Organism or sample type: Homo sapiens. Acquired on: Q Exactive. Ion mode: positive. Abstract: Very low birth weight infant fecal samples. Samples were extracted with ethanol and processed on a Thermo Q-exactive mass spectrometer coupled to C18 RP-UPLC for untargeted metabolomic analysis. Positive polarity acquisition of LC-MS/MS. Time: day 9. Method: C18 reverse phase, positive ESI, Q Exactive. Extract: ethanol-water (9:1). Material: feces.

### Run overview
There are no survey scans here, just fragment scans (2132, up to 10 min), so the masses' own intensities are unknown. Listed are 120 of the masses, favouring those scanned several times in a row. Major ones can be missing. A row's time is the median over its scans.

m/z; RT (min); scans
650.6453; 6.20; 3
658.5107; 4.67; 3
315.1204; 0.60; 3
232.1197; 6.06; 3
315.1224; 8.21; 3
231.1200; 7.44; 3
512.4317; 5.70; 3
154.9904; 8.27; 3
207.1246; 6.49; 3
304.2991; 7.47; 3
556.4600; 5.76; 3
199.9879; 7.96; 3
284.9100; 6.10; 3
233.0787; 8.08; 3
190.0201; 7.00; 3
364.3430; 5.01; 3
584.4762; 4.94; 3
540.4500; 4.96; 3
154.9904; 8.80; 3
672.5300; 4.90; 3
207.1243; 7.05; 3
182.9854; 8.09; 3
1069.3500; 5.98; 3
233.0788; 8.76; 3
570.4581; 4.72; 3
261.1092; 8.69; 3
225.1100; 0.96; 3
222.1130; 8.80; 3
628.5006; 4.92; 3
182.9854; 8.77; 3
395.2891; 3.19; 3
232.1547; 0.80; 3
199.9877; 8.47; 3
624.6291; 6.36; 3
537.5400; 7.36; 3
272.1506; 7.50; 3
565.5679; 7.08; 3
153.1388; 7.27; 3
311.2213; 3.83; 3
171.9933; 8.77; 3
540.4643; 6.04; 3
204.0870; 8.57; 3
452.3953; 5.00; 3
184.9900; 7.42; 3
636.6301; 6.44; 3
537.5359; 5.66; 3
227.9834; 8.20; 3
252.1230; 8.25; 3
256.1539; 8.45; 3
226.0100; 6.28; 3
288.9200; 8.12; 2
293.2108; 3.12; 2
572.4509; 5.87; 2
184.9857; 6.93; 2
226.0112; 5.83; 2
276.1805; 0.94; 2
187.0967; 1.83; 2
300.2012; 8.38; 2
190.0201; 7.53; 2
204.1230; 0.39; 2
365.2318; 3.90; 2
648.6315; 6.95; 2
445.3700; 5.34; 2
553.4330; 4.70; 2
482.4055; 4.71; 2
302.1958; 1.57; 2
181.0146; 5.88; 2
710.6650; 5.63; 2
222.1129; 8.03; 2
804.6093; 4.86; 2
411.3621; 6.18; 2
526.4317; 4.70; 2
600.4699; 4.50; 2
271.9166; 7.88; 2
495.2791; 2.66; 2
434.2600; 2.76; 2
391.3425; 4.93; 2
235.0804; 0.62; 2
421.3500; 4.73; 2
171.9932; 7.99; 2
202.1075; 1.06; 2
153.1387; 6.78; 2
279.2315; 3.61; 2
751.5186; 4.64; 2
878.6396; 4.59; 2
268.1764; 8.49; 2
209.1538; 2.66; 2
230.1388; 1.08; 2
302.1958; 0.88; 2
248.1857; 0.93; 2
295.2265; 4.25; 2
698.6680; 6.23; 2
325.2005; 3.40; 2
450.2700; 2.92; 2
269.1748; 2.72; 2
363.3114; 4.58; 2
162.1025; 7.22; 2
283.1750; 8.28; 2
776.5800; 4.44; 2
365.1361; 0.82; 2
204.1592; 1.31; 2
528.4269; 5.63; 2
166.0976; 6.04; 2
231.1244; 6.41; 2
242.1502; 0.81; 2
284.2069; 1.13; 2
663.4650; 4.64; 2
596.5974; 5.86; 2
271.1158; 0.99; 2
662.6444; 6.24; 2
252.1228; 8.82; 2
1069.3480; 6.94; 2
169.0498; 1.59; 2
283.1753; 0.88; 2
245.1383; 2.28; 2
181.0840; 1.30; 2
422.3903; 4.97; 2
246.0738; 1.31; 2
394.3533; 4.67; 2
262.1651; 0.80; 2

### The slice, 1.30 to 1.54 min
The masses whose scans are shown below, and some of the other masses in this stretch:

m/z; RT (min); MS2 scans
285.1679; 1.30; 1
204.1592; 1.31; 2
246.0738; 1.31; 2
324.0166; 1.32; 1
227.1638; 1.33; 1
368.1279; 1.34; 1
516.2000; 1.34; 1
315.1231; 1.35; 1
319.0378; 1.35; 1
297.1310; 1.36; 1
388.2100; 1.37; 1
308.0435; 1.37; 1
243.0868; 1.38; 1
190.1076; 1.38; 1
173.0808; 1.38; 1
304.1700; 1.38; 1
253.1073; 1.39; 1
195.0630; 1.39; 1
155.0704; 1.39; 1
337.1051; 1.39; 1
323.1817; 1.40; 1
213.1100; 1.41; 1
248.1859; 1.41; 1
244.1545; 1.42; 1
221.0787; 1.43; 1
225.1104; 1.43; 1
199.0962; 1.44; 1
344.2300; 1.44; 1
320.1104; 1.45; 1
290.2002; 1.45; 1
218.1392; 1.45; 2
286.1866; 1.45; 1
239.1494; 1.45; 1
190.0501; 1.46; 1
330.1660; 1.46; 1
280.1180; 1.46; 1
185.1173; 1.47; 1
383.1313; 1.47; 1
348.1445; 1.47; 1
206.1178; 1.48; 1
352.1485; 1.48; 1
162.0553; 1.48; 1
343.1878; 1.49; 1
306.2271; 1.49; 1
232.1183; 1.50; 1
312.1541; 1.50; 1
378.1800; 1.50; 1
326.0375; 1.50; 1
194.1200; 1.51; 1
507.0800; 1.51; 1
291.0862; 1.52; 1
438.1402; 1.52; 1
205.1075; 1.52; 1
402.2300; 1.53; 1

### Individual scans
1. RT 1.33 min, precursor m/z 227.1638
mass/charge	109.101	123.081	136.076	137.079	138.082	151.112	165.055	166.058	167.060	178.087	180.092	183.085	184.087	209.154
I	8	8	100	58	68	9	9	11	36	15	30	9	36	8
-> Ion formula C13H23O3+; adduct and structure open. A better scan would help confirm this. Some main peaks are unassigned, so the spectrum may be mixed.

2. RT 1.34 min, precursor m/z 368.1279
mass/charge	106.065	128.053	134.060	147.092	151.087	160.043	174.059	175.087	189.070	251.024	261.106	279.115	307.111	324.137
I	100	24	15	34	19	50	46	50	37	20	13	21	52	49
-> Tentatively CC1(C)SC(C(NC(=O)C(N)c2ccccc2)C(=O)O)NC1C(=O)O or a related isomer (C16H21N3O5S, [M+H]+). Class: Carboxylic acids and derivatives.
Fragment ions: 106.065: C7H8N+; 128.053: C6H10NS+; 134.060: C8H8NO+; 147.092: C9H11N2+; 151.087: C8H11N2O+; 160.043: C6H10NO2S+; 174.059: C7H12NO2S+; 175.087: C10H11N2O+; 251.024: C11H9NO4S+•; 261.106: C14H17N2OS+; 279.115: C14H19N2O2S+; 307.111: C15H19N2O3S+; 324.137: C15H22N3O3S+

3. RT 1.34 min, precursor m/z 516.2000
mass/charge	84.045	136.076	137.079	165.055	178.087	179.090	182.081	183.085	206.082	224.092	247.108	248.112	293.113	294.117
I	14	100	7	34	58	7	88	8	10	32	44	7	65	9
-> Ion C25H30N3O9+, likely [M+H]+ of C25H29N3O9; structure open. Class: Carboxylic acids and derivatives.
Fragment ions: 84.045: C4H6NO+; 136.076: C8H10NO+; 165.055: C9H9O3+; 178.087: C10H12NO2+; 182.081: C9H12NO3+; 206.082: C11H12NO3+; 224.092: C11H14NO4+; 247.108: C13H15N2O3+; 293.113: C14H17N2O5+

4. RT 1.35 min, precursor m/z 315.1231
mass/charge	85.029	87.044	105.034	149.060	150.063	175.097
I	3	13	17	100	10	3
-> [M+H]+ of C18H18O5, probably Diethylene glycol dibenzoate, O=C(OCCOCCOC(=O)c1ccccc1)c1ccccc1.
Fragment ions: 87.044: C4H7O2+; 105.034: C7H5O+ benzoyl; 149.060: C9H9O2+ (piece *CCOC(=O)c1ccccc1)
Possible structures for C18H18O5 [M+H]+ (probability): 0.84 Diethylene glycol dibenzoate, O=C(OCCOCCOC(=O)c1ccccc1)c1ccccc1; 0.16 other

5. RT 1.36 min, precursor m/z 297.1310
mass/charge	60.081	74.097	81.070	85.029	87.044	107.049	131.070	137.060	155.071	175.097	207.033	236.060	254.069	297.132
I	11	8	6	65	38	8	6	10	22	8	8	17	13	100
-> Ion formula probably C13H22NaO6+. Another ion of the same compound would help confirm this.
Fragment ions: 81.070: C6H9+; 85.029: C4H5O2+; 87.044: C4H7O2+; 107.049: C7H7O+; 131.070: C6H11O3+; 137.060: C8H9O2+; 155.071: C8H11O3+; 175.097: C8H15O4+; 297.132: C13H22NaO6+ (precursor)

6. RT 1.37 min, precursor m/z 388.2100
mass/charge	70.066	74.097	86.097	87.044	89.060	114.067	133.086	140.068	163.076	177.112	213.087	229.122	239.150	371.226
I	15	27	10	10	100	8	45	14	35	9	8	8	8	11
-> Ion formula probably C22H30NO5+.
Fragment ions: 70.066: C4H8N+; 74.097: C4H12N+; 86.097: C5H12N+; 87.044: C4H7O2+; 163.076: C10H11O2+; 229.122: C15H17O2+

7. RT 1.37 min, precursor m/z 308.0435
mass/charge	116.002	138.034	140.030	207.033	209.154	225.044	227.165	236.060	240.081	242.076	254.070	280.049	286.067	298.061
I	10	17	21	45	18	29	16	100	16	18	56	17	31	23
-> Losses from the precursor: CO to 280.049. Formula: undetermined. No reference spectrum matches.

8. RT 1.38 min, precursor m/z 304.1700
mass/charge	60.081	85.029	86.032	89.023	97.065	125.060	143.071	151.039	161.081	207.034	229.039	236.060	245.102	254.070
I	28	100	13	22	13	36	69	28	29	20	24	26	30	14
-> Small ions: 89.023 C3H5O3+, 85.029 C4H5O2+, 60.081 C3H10N+. Commonly read as 85.029 (the acylcarnitine marker), though other structures fit. Formula: undetermined. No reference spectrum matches.

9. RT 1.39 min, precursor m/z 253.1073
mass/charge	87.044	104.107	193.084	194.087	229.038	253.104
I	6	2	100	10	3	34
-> Ion formula probably C11H18NaO5+.
Fragment ions: 87.044: C4H7O2+; 193.084: C9H14NaO3+; 253.104: C11H18NaO5+ (precursor)

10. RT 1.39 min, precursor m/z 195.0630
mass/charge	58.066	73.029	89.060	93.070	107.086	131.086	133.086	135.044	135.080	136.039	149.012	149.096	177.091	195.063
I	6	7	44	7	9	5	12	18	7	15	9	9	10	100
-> Ion formula probably C8H12NaO4+.
Fragment ions: 73.029: C3H5O2+; 89.060: C4H9O2+; 93.070: C7H9+; 135.044: C8H7O2+; 195.063: C8H12NaO4+ (precursor)

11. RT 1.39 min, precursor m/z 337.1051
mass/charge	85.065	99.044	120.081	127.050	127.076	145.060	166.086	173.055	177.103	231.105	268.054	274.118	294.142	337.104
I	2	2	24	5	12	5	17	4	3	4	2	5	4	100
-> Elutes with scan 4, and together they fit one molecule, C18H18O5, as [M+H]+ there and [M+Na]+ here. Without that clue: Small ions: 173.055 C6H9N2O4+, 145.060 C5H9N2O3+, 127.076 C7H11O2+, 127.050 C5H7N2O2+, 120.081 C8H10N+. Commonly read as 120.081 (phenylalanine immonium), though other structures fit. Formula: undetermined. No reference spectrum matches.

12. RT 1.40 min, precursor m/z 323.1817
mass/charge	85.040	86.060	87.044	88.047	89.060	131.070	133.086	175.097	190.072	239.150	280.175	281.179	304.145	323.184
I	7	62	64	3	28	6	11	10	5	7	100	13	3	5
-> Losses from the precursor: HNCO to 280.175. Small ions: 89.060 C4H9O2+, 87.044 C4H7O2+, 86.060 C4H8NO+, 85.040 C3H5N2O+. Commonly read as 89.060 (polyethylene glycol unit), though other structures fit. Ranked ion formulas (unconfirmed): C13H27N2O7+ 0.34. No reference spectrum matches.

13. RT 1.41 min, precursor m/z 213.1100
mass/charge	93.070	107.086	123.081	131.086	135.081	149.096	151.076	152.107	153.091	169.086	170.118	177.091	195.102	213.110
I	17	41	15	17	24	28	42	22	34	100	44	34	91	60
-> Formula: undetermined. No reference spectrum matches.

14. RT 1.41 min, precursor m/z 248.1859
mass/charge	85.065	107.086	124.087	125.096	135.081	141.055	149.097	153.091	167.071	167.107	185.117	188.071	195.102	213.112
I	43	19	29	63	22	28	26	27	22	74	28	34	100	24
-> Ion C12H26NO4+, likely [M+NH4]+ of C12H22O4; structure open.
Fragment ions: 85.065: C5H9O+; 107.086: C8H11+; 125.096: C8H13O+; 135.081: C9H11O+; 149.097: C10H13O+; 153.091: C9H13O2+; 167.107: C10H15O2+; 185.117: C10H17O3+

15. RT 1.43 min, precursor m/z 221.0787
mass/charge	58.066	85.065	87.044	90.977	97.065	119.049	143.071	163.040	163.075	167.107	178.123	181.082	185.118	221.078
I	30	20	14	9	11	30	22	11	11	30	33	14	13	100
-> Ion C10H14NaO4+, likely [M+Na]+ of C10H14O4; structure open.
Fragment ions: 85.065: C5H9O+; 87.044: C4H7O2+; 97.065: C6H9O+; 119.049: C8H7O+; 143.071: C7H11O3+; 163.075: C10H11O2+; 221.078: C10H14NaO4+ (precursor)
Possible structures for C10H14O4 [M+Na]+ (probability): 0.17 Guaifenesin, COc1ccccc1OCC(O)CO; 0.83 other

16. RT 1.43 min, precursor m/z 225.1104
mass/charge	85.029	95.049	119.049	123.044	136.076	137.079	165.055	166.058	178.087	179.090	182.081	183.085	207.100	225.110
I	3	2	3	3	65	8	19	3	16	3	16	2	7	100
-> Ion formula C10H18NaO4+; adduct and structure open. A better scan would help confirm this. Some main peaks are unassigned, so the spectrum may be mixed.

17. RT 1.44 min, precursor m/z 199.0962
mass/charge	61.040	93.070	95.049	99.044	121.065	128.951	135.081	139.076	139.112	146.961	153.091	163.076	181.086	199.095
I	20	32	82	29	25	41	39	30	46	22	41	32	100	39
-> Elutes with scan 15, and together they fit one molecule, C10H14O4, as [M+Na]+ there and [M+H]+ here. That would make the ion C10H15O4+.
Fragment ions: 93.070: C7H9+; 95.049: C6H7O+; 99.044: C5H7O2+; 121.065: C8H9O+; 135.081: C9H11O+; 139.076: C8H11O2+; 153.091: C9H13O2+; 163.076: C10H11O2+; 181.086: C10H13O3+; 199.095: C10H15O4+ (precursor)

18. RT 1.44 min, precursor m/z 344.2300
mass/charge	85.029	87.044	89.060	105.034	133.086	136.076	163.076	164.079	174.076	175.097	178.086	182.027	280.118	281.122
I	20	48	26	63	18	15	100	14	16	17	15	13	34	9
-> [M+NH4]+ of C14H30O8; best candidate, uncertain: heptaethylene glycol, OCCOCCOCCOCCOCCOCCOCCO.
Fragment ions: 85.029: C4H5O2+; 87.044: C4H7O2+; 89.060: C4H9O2+; 105.034: C7H5O+; 133.086: C6H13O3+; 163.076: C10H11O2+; 174.076: C7H12NO4+; 175.097: C8H15O4+; 178.086: C10H12NO2+
Possible structures for C14H30O8 [M+NH4]+ (probability): 0.70 heptaethylene glycol, OCCOCCOCCOCCOCCOCCOCCO; 0.30 other

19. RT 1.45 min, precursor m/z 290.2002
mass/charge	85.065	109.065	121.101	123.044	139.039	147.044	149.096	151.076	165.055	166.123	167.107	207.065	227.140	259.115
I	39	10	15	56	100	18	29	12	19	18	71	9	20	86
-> Formula: undetermined. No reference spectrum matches.

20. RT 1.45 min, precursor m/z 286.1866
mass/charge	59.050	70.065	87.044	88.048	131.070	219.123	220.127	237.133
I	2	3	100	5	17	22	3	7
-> Ion C11H28NO7+, likely [M+NH4]+ of C11H24O7; structure open.
Fragment ions: 87.044: C4H7O2+; 131.070: C6H11O3+; 219.123: C10H19O5+; 237.133: C10H21O6+
Possible structures for C11H24O7 [M+NH4]+ (probability): 0.15 COC(O)COCCOCCOCCOCCO; 0.85 other

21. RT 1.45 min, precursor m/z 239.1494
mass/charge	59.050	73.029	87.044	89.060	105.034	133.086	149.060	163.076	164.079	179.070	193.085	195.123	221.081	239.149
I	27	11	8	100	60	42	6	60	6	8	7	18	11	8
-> Likely pentaethylene glycol, OCCOCCOCCOCCOCCO or a close isomer (C10H22O6, [M+H]+). Class: Organooxygen compounds.
Fragment ions: 59.050: C3H7O+; 73.029: C3H5O2+; 87.044: C4H7O2+; 89.060: C4H9O2+; 105.034: C7H5O+; 133.086: C6H13O3+; 195.123: C8H19O5+; 239.149: C10H23O6+ (precursor)
Possible structures for C10H22O6 [M+H]+ (probability): 0.44 pentaethylene glycol, OCCOCCOCCOCCOCCO; 0.56 other

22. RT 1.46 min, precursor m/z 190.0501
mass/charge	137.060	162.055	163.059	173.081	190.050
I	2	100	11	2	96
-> [M+H]+ of C10H7NO3, probably Kynurenic acid, O=C(O)c1cc(=O)c2ccccc2[nH]1.
Fragment ions: 162.055: C9H8NO2+; 190.050: C10H8NO3+ (precursor)
Possible structures for C10H7NO3 [M+H]+ (probability): 0.78 Kynurenic acid, O=C(O)c1cc(=O)c2ccccc2[nH]1; 0.22 other

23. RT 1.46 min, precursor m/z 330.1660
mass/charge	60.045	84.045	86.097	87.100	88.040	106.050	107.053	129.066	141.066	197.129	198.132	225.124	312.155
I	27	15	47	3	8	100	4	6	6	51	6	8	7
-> Ion formula C14H24N3O6+; adduct and structure open.
Fragment ions: 60.045: C2H6NO+; 84.045: C4H6NO+; 86.097: C5H12N+; 88.040: C3H6NO2+; 106.050: C3H8NO3+; 129.066: C5H9N2O2+; 141.066: C6H9N2O2+; 197.129: C10H17N2O2+; 225.124: C11H17N2O3+; 312.155: C14H22N3O5+
Possible structures (probability): 0.12 Glu-Leu-Ser, CC(C)CC(NC(=O)C(N)CCC(=O)O)C(=O)NC(CO)C(=O)O as [M+H-H2O]+; 0.07 CC(C)CC(NC(=O)C1CCC(=O)N1)C(=O)NC(CO)C(=O)O as [M+H]+ (in silico); 0.04 Glu-Ile-Ser, CCC(C)C(NC(=O)C(N)CCC(=O)O)C(=O)NC(CO)C(=O)O as [M+H-H2O]+; 0.77 other

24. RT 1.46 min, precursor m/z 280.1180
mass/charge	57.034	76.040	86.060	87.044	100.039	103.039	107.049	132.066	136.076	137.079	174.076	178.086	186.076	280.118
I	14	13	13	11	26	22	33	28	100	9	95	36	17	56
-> Ion C14H18NO5+, likely [M+H]+ of C14H17NO5; structure open.
Fragment ions: 57.034: C3H5O+; 76.040: C2H6NO2+; 86.060: C4H8NO+; 87.044: C4H7O2+; 100.039: C4H6NO2+; 103.039: C4H7O3+; 107.049: C7H7O+; 132.066: C5H10NO3+; 136.076: C8H10NO+; 174.076: C7H12NO4+; 178.086: C10H12NO2+; 186.076: C8H12NO4+; 280.118: C14H18NO5+ (precursor)

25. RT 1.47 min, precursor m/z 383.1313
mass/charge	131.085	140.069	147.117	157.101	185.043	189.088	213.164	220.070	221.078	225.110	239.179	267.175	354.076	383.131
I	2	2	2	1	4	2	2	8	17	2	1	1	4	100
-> Ion C16H24NaO9+, likely [M+Na]+ of C16H24O9; structure open.
Fragment ions: 131.085: C10H11+; 147.117: C11H15+; 157.101: C12H13+; 185.043: C6H10NaO5+; 189.088: C10H14NaO2+; 220.070: C10H13NaO4+•; 221.078: C10H14NaO4+; 225.110: C10H18NaO4+; 383.131: C16H24NaO9+ (precursor)

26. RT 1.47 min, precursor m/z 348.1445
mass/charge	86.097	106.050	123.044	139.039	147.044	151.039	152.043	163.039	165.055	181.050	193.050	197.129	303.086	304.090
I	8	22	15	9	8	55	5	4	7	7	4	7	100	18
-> Ion C18H22NO6+, likely [M+H]+ of C18H21NO6; structure open.
Fragment ions: 86.097: C5H12N+; 106.050: C3H8NO3+; 123.044: C7H7O2+; 139.039: C7H7O3+; 147.044: C9H7O2+; 151.039: C8H7O3+; 163.039: C9H7O3+; 165.055: C9H9O3+; 181.050: C9H9O4+; 193.050: C10H9O4+; 303.086: C16H15O6+

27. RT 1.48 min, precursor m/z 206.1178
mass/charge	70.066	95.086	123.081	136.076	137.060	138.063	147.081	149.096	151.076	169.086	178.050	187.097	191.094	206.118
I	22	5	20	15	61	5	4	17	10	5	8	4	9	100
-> Ion formula probably C12H16NO2+.
Fragment ions: 70.066: C4H8N+; 95.086: C7H11+; 123.081: C8H11O+; 136.076: C8H10NO+; 137.060: C8H9O2+; 147.081: C10H11O+; 149.096: C10H13O+; 151.076: C9H11O2+; 191.094: C11H13NO2+•; 206.118: C12H16NO2+ (precursor)

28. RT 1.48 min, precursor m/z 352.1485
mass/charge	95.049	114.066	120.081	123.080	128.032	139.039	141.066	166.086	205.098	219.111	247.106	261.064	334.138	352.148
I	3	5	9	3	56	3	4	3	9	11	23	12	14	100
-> Ion formula probably C14H23N3NaO6+. The call may need more than this one scan.
Fragment ions: 95.049: C6H7O+; 114.066: C4H8N3O+; 120.081: C8H10N+; 123.080: C8H11O+; 128.032: C3H7NNaO3+; 139.039: C7H7O3+; 141.066: C6H9N2O2+; 166.086: C9H12NO2+; 205.098: C11H13N2O2+; 219.111: C10H16N2NaO2+; 247.106: C11H16N2NaO3+; 334.138: C14H21N3NaO5+; 352.148: C14H23N3NaO6+ (precursor)

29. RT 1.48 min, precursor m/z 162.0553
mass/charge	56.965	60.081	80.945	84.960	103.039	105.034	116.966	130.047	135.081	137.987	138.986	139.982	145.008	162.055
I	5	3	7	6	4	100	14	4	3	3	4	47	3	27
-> Ion formula C9H8NO2+; adduct and structure open. Possibly formed in the source.
Fragment ions: 105.034: C7H5O+; 162.055: C9H8NO2+ (precursor)

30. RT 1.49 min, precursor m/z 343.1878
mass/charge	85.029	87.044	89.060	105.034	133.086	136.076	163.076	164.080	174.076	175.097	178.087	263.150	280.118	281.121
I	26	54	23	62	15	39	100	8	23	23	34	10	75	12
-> Ion C16H27N2O6+, likely [M+NH4]+ of C16H23NO6; structure open.
Fragment ions: 85.029: C4H5O2+; 87.044: C4H7O2+; 89.060: C4H9O2+; 105.034: C7H5O+; 133.086: C6H13O3+; 136.076: C8H10NO+; 163.076: C10H11O2+; 174.076: C7H12NO4+; 175.097: C8H15O4+; 178.087: C10H12NO2+; 263.150: C12H23O6+; 280.118: C14H18NO5+

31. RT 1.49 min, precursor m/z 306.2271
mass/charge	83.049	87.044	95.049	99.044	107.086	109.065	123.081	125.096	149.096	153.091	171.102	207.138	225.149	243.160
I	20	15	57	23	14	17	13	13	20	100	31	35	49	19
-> Ion formula probably C15H32NO5+.
Fragment ions: 83.049: C5H7O+; 87.044: C4H7O2+; 95.049: C6H7O+; 99.044: C5H7O2+; 107.086: C8H11+; 109.065: C7H9O+; 123.081: C8H11O+; 125.096: C8H13O+; 149.096: C10H13O+; 153.091: C9H13O2+; 207.138: C13H19O2+; 225.149: C13H21O3+; 243.160: C13H23O4+

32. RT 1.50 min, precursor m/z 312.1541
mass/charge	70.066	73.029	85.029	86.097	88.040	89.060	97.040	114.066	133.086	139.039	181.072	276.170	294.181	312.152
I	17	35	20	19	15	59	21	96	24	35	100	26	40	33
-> Small ions: 97.040 C4H5N2O+, 89.060 C4H9O2+, 88.040 C3H6NO2+, 86.097 C5H12N+, 85.029 C4H5O2+, 73.029 C3H5O2+, 70.066 C4H8N+. Commonly read as 89.060 (polyethylene glycol unit), 86.097 (leucine or isoleucine immonium), 70.066 (proline immonium), though other structures fit. Formula: undetermined. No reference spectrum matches.

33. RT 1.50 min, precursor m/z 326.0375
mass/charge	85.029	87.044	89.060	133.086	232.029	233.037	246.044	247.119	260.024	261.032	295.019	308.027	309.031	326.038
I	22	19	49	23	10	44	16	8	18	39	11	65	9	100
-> [M+H]+ of C11H11N5O3S2, probably Urothion, CSc1c(C(O)CO)sc2nc3nc(N)[nH]c(=O)c3nc12.
Fragment ions: 85.029: C4H5O2+; 87.044: C4H7O2+; 232.029: C9H6N5OS+; 246.044: C10H8N5OS+; 260.024: C10H6N5O2S+; 261.032: C10H7N5O2S+•; 295.019: C10H9N5O2S2+•; 308.027: C11H10N5O2S2+; 326.038: C11H12N5O3S2+ (precursor)
Possible structures for C11H11N5O3S2 [M+H]+ (probability): 0.74 Urothion, CSc1c(C(O)CO)sc2nc3nc(N)[nH]c(=O)c3nc12; 0.26 other

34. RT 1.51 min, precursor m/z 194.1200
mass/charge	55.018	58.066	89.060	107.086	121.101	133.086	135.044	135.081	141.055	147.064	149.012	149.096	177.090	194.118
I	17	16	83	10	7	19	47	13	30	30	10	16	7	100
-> Ion C11H16NO2+, likely [M+H]+ of C11H15NO2; structure open.
Fragment ions: 55.018: C3H3O+; 58.066: C3H8N+; 107.086: C8H11+; 121.101: C9H13+; 135.044: C8H7O2+; 135.081: C9H11O+; 149.096: C10H13O+; 177.090: C11H13O2+; 194.118: C11H16NO2+ (precursor)

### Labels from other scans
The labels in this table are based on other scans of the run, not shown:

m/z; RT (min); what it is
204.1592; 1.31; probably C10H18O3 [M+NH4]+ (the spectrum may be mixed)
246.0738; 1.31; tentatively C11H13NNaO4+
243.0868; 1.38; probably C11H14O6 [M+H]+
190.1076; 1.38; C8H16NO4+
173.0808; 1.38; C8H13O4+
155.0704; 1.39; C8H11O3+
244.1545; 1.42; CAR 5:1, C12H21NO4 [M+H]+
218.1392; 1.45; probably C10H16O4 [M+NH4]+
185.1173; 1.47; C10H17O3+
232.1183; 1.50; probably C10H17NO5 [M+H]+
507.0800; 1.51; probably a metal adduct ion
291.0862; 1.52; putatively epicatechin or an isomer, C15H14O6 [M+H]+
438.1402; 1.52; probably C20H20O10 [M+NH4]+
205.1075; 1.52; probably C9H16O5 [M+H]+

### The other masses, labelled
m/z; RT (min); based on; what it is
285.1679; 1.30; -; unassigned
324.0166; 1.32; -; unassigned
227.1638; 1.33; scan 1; probably C13H23O3+ (the spectrum may be mixed)
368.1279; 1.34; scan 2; tentatively CC1(C)SC(C(NC(=O)C(N)c2ccccc2)C(=O)O)NC1C(=O)O or an isomer, C16H21N3O5S [M+H]+
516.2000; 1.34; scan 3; probably C25H29N3O9 [M+H]+
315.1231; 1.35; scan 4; likely Diethylene glycol dibenzoate, C18H18O5 [M+H]+, usually a lab contaminant
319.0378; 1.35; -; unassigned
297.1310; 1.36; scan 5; tentatively C13H22NaO6+
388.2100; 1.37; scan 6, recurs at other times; tentatively C22H30NO5+ (perhaps background, or a peak's tail)
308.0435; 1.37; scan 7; unassigned
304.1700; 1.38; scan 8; unassigned
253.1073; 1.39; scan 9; tentatively C11H18NaO5+
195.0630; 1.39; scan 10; tentatively C8H12NaO4+
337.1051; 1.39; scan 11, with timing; probably [M+Na]+ of the molecule that gives 315.1231 (likely Diethylene glycol dibenzoate), usually a lab contaminant
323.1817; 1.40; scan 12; unassigned
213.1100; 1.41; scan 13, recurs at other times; unassigned (perhaps background, or a peak's tail)
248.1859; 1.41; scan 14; probably C12H22O4 [M+NH4]+
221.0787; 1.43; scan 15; probably C10H14O4 [M+Na]+
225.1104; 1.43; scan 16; probably C10H18NaO4+ (the spectrum may be mixed)
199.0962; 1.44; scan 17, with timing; probably [M+H]+ of the molecule that gives 221.0787 (C10H14O4)
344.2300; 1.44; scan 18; tentatively heptaethylene glycol, C14H30O8 [M+NH4]+, usually a lab contaminant
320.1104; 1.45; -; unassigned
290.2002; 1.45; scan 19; unassigned
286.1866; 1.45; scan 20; probably C11H24O7 [M+NH4]+
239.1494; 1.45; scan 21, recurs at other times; likely pentaethylene glycol or an isomer, C10H22O6 [M+H]+, usually a lab contaminant (perhaps background, or a peak's tail)
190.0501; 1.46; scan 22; likely Kynurenic acid, C10H7NO3 [M+H]+
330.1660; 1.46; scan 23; C14H24N3O6+
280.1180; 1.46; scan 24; probably C14H17NO5 [M+H]+
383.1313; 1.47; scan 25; probably C16H24O9 [M+Na]+
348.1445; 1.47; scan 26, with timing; probably C18H21NO6 [M+H]+, though it may just be [M+Na]+ of the molecule that gives 343.1878 (C16H23NO6)
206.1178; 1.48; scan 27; tentatively C12H16NO2+
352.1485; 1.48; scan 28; tentatively C14H23N3NaO6+
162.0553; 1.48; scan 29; C9H8NO2+
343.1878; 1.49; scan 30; probably C16H23NO6 [M+NH4]+
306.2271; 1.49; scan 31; tentatively C15H32NO5+
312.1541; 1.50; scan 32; unassigned
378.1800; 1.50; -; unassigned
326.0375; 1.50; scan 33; likely Urothion, C11H11N5O3S2 [M+H]+
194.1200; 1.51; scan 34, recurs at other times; probably C11H15NO2 [M+H]+ (perhaps background, or a peak's tail)
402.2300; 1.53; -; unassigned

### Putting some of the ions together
- At 1.35 min, 2 masses probably come from one molecule, likely Diethylene glycol dibenzoate (C18H18O5), usually a lab contaminant: 315.1231 [M+H]+ and 337.1051 [M+Na]+.
- At 1.43 min, 2 masses probably come from one molecule, C10H14O4: 221.0787 [M+Na]+ and 199.0962 [M+H]+.